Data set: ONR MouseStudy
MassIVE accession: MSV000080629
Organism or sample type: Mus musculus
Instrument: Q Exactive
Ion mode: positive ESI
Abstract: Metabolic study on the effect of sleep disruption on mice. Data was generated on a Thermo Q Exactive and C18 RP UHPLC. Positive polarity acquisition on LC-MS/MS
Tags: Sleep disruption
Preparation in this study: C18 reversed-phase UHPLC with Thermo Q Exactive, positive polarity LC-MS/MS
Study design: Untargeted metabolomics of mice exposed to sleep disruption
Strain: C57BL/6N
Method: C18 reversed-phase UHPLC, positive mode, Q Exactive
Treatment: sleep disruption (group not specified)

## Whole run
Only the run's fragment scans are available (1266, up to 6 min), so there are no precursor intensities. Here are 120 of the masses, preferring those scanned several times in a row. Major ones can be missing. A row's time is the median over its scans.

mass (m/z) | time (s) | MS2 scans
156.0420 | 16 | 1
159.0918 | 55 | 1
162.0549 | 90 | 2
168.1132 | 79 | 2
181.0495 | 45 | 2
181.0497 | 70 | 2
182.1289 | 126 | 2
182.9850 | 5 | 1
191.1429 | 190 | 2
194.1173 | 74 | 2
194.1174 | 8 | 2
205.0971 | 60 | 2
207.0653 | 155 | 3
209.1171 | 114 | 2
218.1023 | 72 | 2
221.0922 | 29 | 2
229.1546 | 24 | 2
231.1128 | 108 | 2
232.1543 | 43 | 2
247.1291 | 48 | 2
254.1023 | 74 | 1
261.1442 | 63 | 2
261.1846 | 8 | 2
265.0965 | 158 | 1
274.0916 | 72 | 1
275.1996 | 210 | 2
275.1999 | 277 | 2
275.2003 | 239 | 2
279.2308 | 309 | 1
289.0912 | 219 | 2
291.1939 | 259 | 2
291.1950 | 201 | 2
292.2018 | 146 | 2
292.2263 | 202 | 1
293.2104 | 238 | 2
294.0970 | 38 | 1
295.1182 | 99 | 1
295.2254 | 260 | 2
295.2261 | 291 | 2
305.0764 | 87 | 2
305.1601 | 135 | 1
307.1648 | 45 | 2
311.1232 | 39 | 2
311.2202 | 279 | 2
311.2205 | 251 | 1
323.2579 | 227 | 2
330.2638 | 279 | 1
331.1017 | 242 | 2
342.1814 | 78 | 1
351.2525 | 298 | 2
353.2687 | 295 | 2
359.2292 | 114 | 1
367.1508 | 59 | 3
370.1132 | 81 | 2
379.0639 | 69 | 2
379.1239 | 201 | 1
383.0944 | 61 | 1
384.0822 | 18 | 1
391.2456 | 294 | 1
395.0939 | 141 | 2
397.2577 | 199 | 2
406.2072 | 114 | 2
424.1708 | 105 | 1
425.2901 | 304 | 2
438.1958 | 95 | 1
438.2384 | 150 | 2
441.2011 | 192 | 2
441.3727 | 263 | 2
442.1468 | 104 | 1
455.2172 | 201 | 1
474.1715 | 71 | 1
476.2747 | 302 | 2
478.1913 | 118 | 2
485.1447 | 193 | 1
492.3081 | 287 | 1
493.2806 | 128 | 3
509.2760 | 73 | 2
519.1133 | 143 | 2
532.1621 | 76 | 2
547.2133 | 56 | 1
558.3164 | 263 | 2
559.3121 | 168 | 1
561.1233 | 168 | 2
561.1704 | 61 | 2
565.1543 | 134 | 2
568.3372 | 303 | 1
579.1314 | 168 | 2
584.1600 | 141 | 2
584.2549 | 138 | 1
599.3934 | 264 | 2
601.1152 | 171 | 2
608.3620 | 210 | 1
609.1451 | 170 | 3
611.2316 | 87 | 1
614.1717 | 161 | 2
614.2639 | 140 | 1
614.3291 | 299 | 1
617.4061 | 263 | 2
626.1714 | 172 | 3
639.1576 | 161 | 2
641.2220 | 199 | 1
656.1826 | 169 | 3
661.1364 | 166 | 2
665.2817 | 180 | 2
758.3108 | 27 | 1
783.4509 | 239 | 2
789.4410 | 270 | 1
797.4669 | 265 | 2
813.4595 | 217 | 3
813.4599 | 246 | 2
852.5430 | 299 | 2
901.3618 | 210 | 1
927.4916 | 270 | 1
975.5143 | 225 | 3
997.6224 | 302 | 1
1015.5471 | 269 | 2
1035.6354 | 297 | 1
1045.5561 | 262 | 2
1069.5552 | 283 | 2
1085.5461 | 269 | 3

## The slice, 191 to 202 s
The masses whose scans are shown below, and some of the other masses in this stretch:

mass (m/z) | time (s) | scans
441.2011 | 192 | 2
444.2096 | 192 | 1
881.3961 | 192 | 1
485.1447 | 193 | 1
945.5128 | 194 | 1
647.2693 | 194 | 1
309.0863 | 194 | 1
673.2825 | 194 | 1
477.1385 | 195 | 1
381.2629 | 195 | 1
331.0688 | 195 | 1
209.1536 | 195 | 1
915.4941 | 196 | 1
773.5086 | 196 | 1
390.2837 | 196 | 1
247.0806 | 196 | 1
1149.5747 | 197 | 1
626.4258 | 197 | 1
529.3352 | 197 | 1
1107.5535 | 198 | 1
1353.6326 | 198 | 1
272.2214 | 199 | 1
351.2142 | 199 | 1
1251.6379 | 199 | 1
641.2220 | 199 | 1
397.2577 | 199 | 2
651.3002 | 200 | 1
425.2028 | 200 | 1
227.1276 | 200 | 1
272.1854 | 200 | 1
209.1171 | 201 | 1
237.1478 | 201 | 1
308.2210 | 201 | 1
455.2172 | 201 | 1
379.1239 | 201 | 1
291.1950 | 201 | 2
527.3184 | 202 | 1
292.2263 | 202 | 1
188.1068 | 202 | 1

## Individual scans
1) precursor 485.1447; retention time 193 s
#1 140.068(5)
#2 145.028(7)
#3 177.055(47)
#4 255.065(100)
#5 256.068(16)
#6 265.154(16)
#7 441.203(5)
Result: C25H25O10+; most likely C25H24O10 as [M+H]+. No structure assigned. Confidence 0.82.
Candidates for C25H24O10 [M+H]+, with the chance of each: CC=CC(=O)OCC1OC(Oc2ccc3c(=O)c(-c4ccc(O)cc4)coc3c2)C(O)C(O)C1O (in silico): 0.21; other: 0.79
Peak formulas, by exact mass: 255.065: C15H11O4+; 177.055: C10H9O3+; 145.028: C9H5O2+

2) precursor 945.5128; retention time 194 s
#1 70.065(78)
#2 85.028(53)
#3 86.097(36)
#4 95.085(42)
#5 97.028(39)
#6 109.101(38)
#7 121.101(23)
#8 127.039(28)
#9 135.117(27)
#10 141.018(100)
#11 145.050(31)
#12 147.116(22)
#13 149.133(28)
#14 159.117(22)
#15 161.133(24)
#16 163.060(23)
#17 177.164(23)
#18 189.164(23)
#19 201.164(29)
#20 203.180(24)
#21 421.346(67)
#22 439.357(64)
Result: Low-mass fragments fit 161.133 C12H17+, 159.117 C12H15+, 149.133 C11H17+, 147.116 C11H15+, 135.117 C10H15+, 121.101 C9H13+, 109.101 C8H13+, 95.085 C7H11+, 86.097 C5H12N+, 85.028 C4H5O2+, 70.065 C4H8N+. Possible markers: 86.097 (leucine or isoleucine immonium), 70.065 (proline immonium). Formula: undetermined. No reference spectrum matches.

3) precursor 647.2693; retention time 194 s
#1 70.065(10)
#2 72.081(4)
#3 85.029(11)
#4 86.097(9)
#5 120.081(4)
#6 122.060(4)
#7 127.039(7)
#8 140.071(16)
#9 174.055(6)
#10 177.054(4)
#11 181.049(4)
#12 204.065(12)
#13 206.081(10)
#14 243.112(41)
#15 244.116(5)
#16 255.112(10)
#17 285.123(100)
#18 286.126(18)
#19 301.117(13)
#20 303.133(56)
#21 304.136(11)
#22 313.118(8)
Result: Low-mass fragments fit 86.097 C5H12N+, 85.029 C4H5O2+, 70.065 C4H8N+. Formula: undetermined. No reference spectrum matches.

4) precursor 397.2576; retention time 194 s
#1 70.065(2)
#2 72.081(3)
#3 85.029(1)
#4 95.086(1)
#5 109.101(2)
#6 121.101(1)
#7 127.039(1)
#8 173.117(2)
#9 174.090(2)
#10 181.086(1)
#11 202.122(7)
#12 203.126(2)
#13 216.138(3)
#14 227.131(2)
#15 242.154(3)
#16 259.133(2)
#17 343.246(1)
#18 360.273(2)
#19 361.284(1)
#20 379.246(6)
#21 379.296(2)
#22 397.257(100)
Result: Mass differences fit H2O to 379.246. Low-mass fragments fit 121.101 C9H13+, 109.101 C8H13+, 95.086 C7H11+, 85.029 C4H5O2+, 72.081 C4H10N+, 70.065 C4H8N+. Possible markers: 70.065 (proline immonium). Formula: undetermined. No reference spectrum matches.

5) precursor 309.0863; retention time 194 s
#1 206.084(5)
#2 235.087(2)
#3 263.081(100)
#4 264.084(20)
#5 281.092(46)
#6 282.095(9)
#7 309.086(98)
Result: Likely Flazin, O=C(O)c1cc2c([nH]c3ccccc32)c(-c2ccc(CO)o2)n1 (C17H12N2O4, [M+H]+). Confidence 0.75.
Candidates for C17H12N2O4 [M+H]+, with the chance of each: Flazin, O=C(O)c1cc2c([nH]c3ccccc32)c(-c2ccc(CO)o2)n1: 0.75; other: 0.25
Peak formulas, by exact mass: 309.086: C17H13N2O4+ precursor; 281.092: C16H13N2O3+ (loss of CO); 263.081: C16H11N2O2+ (loss of CH2O2)

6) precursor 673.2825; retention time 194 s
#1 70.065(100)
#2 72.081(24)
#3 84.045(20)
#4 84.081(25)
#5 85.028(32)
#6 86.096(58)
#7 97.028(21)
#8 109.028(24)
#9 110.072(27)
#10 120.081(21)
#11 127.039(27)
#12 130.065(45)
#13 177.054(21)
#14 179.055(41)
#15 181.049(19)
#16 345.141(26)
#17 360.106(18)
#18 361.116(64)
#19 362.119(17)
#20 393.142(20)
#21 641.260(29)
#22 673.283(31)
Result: Best ion formula, uncertain: C34H42N4NaO9+. Another ion of the same compound would help confirm this. Confidence 0.61.
Peak formulas, by exact mass: 673.283: C34H42N4NaO9+ precursor; 641.260: C33H38N4NaO8+ (loss of CH4O); 177.054: C10H9O3+; 130.065: C9H8N+; 127.039: C6H7O3+; 120.081: C8H10N+; 110.072: C5H8N3+; 109.028: C6H5O2+; 97.028: C5H5O2+; 86.096: C5H12N+; 85.028: C4H5O2+; 84.081: C5H10N+; 84.045: C4H6NO+; 72.081: C4H10N+; 70.065: C4H8N+

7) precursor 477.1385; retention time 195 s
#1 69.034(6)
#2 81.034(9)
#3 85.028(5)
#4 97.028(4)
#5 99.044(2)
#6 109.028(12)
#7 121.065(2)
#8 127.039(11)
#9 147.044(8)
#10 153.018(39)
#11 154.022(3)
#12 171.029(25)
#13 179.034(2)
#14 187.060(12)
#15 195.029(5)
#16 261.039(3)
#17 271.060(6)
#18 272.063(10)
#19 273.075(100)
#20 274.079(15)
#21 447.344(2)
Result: [M+H]+ of C23H24O11; a weak lead is CC(=O)OCC1OC(Oc2cc(O)c3c(c2)OC(c2ccc(O)cc2)CC3=O)C(O)C(O)C1O or something close to it. Confidence 0.52.
Candidates for C23H24O11 [M+H]+, with the chance of each: CC(=O)OCC1OC(Oc2cc(O)c3c(c2)OC(c2ccc(O)cc2)CC3=O)C(O)C(O)C1O: 0.11; other: 0.89
Peak formulas, by exact mass: 273.075: C15H13O5+; 271.060: C15H11O5+; 195.029: C9H7O5+; 187.060: C8H11O5+; 171.029: C7H7O5+; 153.018: C7H5O4+; 147.044: C9H7O2+; 127.039: C6H7O3+; 109.028: C6H5O2+; 97.028: C5H5O2+; 85.028: C4H5O2+; 81.034: C5H5O+; 69.034: C4H5O+

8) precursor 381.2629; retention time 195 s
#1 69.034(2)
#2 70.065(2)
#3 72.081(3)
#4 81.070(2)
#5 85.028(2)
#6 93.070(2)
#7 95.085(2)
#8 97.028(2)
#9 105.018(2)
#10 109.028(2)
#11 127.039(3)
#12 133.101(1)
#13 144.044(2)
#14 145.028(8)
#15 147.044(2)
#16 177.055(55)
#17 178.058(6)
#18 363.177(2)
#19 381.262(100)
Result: Best ion formula, uncertain: C20H38NaO5+. Another ion of the same compound would help confirm this.

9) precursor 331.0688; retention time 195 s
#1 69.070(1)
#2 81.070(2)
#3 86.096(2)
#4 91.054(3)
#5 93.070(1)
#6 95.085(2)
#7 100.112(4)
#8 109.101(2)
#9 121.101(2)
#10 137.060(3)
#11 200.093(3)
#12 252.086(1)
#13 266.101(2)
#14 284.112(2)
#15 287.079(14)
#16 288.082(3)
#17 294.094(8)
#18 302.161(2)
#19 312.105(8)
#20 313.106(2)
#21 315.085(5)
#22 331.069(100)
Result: Elutes with scan 5, and the two masses fit one molecule, C17H12N2O4, as [M+H]+ there and [M+Na]+ here. The ion is then C17H12N2NaO4+.

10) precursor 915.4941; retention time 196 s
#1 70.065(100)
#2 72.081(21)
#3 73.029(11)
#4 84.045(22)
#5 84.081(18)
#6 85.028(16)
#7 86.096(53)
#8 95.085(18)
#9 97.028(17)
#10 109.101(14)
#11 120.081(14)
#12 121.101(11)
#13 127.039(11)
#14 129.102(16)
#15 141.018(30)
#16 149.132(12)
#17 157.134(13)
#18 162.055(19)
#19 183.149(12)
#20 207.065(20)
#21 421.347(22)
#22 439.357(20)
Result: Low-mass fragments fit 149.132 C11H17+, 121.101 C9H13+, 120.081 C8H10N+, 109.101 C8H13+, 95.085 C7H11+, 86.096 C5H12N+, 85.028 C4H5O2+, 84.081 C5H10N+, 84.045 C4H6NO+, 73.029 C3H5O2+, 72.081 C4H10N+, 70.065 C4H8N+. Possible markers: 86.096 (leucine or isoleucine immonium), 84.081 (lysine or pipecolate immonium), 84.045 (glutamate or glutamine fragment). Formula: undetermined. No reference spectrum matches.

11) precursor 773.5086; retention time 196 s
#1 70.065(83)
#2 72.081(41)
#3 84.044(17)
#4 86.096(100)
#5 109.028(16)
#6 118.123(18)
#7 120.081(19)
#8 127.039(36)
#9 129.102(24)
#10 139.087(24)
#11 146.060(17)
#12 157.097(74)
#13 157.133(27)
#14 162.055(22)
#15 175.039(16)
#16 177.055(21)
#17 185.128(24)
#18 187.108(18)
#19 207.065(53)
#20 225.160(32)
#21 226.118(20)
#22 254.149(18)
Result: Low-mass fragments fit 120.081 C8H10N+, 118.123 C6H16NO+, 86.096 C5H12N+, 84.044 C4H6NO+, 72.081 C4H10N+, 70.065 C4H8N+. Possible markers: 120.081 (phenylalanine immonium), 86.096 (leucine or isoleucine immonium), 84.044 (glutamate or glutamine fragment). Formula: undetermined. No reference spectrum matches.

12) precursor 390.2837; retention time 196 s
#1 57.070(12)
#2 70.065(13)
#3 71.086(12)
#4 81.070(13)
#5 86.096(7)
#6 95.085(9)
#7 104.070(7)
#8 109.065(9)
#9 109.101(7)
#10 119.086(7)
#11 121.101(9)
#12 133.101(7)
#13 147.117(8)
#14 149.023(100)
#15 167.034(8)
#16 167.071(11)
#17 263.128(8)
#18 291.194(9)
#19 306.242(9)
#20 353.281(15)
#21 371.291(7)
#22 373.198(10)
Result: Best ion formula, uncertain: C20H40NO6+. Another ion of the same compound would help confirm this. Confidence 0.66.
Peak formulas, by exact mass: 306.242: C19H32NO2+; 291.194: C18H27O3+; 167.071: C9H11O3+; 167.034: C8H7O4+; 149.023: C8H5O3+; 147.117: C11H15+; 133.101: C10H13+; 121.101: C9H13+; 119.086: C9H11+; 109.101: C8H13+; 109.065: C7H9O+; 95.085: C7H11+; 81.070: C6H9+; 71.086: C5H11+; 57.070: C4H9+

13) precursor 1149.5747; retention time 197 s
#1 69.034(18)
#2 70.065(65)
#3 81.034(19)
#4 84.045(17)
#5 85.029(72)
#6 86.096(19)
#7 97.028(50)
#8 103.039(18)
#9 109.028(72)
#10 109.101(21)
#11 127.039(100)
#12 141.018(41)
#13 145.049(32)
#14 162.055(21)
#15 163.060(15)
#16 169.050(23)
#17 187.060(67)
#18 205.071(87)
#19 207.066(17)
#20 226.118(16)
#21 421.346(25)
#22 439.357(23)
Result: Low-mass fragments fit 109.101 C8H13+, 103.039 C4H7O3+, 86.096 C5H12N+, 85.029 C4H5O2+, 84.045 C4H6NO+, 81.034 C5H5O+, 70.065 C4H8N+, 69.034 C4H5O+. Possible markers: 86.096 (leucine or isoleucine immonium), 84.045 (glutamate or glutamine fragment), 70.065 (proline immonium). Formula: undetermined. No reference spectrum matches.

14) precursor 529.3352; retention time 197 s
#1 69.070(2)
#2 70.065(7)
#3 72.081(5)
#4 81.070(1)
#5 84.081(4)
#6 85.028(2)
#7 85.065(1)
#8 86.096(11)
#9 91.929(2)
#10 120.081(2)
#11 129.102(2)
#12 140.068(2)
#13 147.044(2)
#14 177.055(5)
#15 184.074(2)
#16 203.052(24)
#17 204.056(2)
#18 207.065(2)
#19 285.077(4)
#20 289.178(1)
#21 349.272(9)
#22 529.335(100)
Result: Best ion formula, uncertain: C24H45N6O7+. This spectrum alone may not be enough to confirm it. Confidence 0.51.
Peak formulas, by exact mass: 529.335: C24H45N6O7+ precursor; 349.272: C18H33N6O+ (loss of C6H12O6); 207.065: C11H11O4+; 177.055: C10H9O3+; 147.044: C9H7O2+; 129.102: C6H13N2O+; 120.081: C8H10N+; 86.096: C5H12N+; 85.065: C5H9O+; 85.028: C4H5O2+; 84.081: C5H10N+; 81.070: C6H9+; 72.081: C4H10N+; 70.065: C4H8N+; 69.070: C5H9+

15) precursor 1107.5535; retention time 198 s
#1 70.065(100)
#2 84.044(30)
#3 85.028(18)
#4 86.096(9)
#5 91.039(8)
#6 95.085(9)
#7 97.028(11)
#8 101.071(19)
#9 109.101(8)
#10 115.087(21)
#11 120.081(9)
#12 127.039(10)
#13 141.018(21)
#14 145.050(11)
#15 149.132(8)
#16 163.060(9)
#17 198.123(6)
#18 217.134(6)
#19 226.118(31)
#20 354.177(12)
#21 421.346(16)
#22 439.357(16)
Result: Low-mass fragments fit 149.132 C11H17+, 120.081 C8H10N+, 115.087 C5H11N2O+, 109.101 C8H13+, 101.071 C4H9N2O+, 95.085 C7H11+, 91.039 C3H7O3+, 86.096 C5H12N+, 85.028 C4H5O2+, 84.044 C4H6NO+, 70.065 C4H8N+. Possible markers: 84.044 (glutamate or glutamine fragment), 70.065 (proline immonium). Formula: undetermined. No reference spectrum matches.

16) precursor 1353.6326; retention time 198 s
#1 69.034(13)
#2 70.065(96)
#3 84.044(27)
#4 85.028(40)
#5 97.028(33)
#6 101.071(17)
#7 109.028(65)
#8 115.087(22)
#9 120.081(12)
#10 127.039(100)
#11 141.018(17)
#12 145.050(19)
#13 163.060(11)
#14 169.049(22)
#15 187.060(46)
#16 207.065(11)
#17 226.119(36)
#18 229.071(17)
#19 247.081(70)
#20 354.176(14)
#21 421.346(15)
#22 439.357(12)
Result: Low-mass fragments fit 120.081 C8H10N+, 115.087 C5H11N2O+, 101.071 C4H9N2O+, 85.028 C4H5O2+, 84.044 C4H6NO+, 70.065 C4H8N+, 69.034 C4H5O+. Possible markers: 84.044 (glutamate or glutamine fragment), 70.065 (proline immonium). Formula: undetermined. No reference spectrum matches.

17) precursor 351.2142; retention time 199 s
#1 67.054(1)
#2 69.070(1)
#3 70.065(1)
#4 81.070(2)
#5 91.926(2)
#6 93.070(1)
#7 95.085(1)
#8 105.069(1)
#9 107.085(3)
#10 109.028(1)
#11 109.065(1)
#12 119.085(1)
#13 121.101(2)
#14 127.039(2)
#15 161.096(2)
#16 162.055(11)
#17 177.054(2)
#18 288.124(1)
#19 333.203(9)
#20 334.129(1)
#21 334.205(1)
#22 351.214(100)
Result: Mass differences fit H2O to 333.203. Low-mass fragments fit 121.101 C9H13+, 119.085 C9H11+, 107.085 C8H11+, 105.069 C8H9+, 95.085 C7H11+, 93.070 C7H9+, 81.070 C6H9+, 70.065 C4H8N+, 69.070 C5H9+, 67.054 C5H7+. Formula: undetermined. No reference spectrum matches.

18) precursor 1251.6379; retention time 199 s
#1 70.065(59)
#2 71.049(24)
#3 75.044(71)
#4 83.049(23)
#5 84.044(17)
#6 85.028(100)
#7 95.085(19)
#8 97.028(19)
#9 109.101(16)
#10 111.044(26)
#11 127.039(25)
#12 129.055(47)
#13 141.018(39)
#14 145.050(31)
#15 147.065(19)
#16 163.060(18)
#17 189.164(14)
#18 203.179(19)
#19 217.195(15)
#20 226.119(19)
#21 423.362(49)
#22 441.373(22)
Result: Low-mass fragments fit 109.101 C8H13+, 95.085 C7H11+, 85.028 C4H5O2+, 84.044 C4H6NO+, 75.044 C3H7O2+, 71.049 C4H7O+, 70.065 C4H8N+. Possible markers: 84.044 (glutamate or glutamine fragment), 70.065 (proline immonium). Formula: undetermined. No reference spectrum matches.

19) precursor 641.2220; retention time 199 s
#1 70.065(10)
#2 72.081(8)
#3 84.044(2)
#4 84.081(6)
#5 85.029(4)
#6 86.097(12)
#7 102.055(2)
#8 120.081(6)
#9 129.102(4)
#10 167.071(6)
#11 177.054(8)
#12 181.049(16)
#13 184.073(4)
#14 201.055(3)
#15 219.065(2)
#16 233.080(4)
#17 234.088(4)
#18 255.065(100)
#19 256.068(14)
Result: Low-mass fragments fit 120.081 C8H10N+, 86.097 C5H12N+, 84.081 C5H10N+, 72.081 C4H10N+, 70.065 C4H8N+. Formula: undetermined. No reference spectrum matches.

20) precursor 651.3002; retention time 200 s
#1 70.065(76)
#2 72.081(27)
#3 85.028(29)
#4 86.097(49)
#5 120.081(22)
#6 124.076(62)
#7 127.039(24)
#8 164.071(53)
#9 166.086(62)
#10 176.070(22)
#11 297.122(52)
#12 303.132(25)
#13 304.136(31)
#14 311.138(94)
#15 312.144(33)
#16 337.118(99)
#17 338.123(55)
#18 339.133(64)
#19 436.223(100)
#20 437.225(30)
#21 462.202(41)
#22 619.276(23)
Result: Mass differences fit CH4O to 619.276. Low-mass fragments fit 120.081 C8H10N+, 86.097 C5H12N+, 85.028 C4H5O2+, 72.081 C4H10N+, 70.065 C4H8N+. Possible markers: 120.081 (phenylalanine immonium), 86.097 (leucine or isoleucine immonium), 70.065 (proline immonium). Formula: undetermined. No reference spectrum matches.

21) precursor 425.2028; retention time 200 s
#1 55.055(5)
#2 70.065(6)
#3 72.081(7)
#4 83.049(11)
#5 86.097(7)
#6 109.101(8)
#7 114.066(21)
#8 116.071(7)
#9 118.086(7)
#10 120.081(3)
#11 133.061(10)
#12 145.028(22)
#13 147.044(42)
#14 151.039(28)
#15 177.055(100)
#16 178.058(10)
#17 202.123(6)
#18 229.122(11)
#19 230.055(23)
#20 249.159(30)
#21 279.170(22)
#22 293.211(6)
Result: Low-mass fragments fit 118.086 C5H12NO2+, 116.071 C5H10NO2+, 109.101 C8H13+, 86.097 C5H12N+, 72.081 C4H10N+, 70.065 C4H8N+, 55.055 C4H7+. Formula: undetermined. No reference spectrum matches.

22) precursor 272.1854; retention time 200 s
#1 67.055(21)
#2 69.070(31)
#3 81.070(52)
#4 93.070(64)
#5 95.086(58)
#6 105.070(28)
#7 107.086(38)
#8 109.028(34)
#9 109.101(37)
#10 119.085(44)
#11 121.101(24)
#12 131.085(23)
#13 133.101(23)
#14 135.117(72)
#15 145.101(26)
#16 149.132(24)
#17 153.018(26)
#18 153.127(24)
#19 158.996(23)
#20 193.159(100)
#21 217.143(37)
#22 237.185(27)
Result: C14H26NO4+; most likely C14H22O4 as [M+NH4]+. No structure assigned. Confidence 0.79.
Peak formulas, by exact mass: 217.143: C11H21O4+ (loss of C3H5N); 193.159: C13H21O+ (loss of CH5NO3); 153.127: C10H17O+ (loss of C4H9NO3); 149.132: C11H17+ (loss of C3H9NO4); 145.101: C11H13+; 135.117: C10H15+ (loss of C4H11NO4); 133.101: C10H13+; 131.085: C10H11+; 121.101: C9H13+ (loss of C5H13NO4); 119.085: C9H11+; 109.101: C8H13+ (loss of C6H13NO4); 109.028: C6H5O2+; 107.086: C8H11+ (loss of C6H15NO4); 105.070: C8H9+; 95.086: C7H11+ (loss of C7H15NO4); 93.070: C7H9+ (loss of C7H17NO4); 81.070: C6H9+ (loss of C8H17NO4); 69.070: C5H9+; 67.055: C5H7+

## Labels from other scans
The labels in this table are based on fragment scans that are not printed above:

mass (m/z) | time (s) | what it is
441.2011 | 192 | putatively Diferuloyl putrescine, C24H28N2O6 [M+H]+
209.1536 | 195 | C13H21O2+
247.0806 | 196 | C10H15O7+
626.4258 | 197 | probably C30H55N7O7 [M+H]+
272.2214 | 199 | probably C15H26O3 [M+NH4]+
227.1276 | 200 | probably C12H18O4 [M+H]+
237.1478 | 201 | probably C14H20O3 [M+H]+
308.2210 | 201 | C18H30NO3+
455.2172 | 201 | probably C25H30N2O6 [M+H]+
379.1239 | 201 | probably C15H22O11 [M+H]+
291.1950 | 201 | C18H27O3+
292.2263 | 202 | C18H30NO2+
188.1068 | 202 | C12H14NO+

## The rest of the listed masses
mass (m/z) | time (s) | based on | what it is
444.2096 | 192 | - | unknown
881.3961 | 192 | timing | probably [2M+H]+ of the molecule that gives 441.2011 (putatively Diferuloyl putrescine)
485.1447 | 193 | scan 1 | probably C25H24O10 [M+H]+
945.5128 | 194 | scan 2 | unknown
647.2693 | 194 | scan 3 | unknown
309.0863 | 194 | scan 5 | likely Flazin, C17H12N2O4 [M+H]+
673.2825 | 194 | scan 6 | tentatively C34H42N4NaO9+
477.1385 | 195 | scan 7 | tentatively CC(=O)OCC1OC(Oc2cc(O)c3c(c2)OC(c2ccc(O)cc2)CC3=O)C(O)C(O)C1O or an isomer, C23H24O11 [M+H]+
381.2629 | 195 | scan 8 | tentatively C20H38NaO5+
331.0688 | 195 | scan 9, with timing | probably [M+Na]+ of the molecule that gives 309.0863 (likely Flazin)
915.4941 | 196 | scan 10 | unknown
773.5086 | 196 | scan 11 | unknown
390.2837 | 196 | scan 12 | tentatively C20H40NO6+
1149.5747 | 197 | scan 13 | unknown
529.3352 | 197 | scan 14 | tentatively C24H45N6O7+
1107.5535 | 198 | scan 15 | unknown
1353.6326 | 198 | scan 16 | unknown
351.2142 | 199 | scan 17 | unknown
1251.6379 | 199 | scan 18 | unknown
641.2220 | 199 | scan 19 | unknown
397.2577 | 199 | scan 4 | unknown
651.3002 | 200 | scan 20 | unknown
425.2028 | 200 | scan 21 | unknown
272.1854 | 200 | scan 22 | probably C14H22O4 [M+NH4]+
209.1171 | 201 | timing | probably [M+H-H2O]+ of the molecule that gives 227.1276 (C12H18O4)
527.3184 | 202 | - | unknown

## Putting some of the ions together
- At 192 s, 2 masses probably come from one molecule, putatively Diferuloyl putrescine (C24H28N2O6): 441.2011 [M+H]+ and 881.3961 [2M+H]+.
- At 194 s, 2 masses probably come from one molecule, likely Flazin (C17H12N2O4): 309.0863 [M+H]+ and 331.0688 [M+Na]+.
- At 200 s, 2 masses probably come from one molecule, C12H18O4: 227.1276 [M+H]+ and 209.1171 [M+H-H2O]+.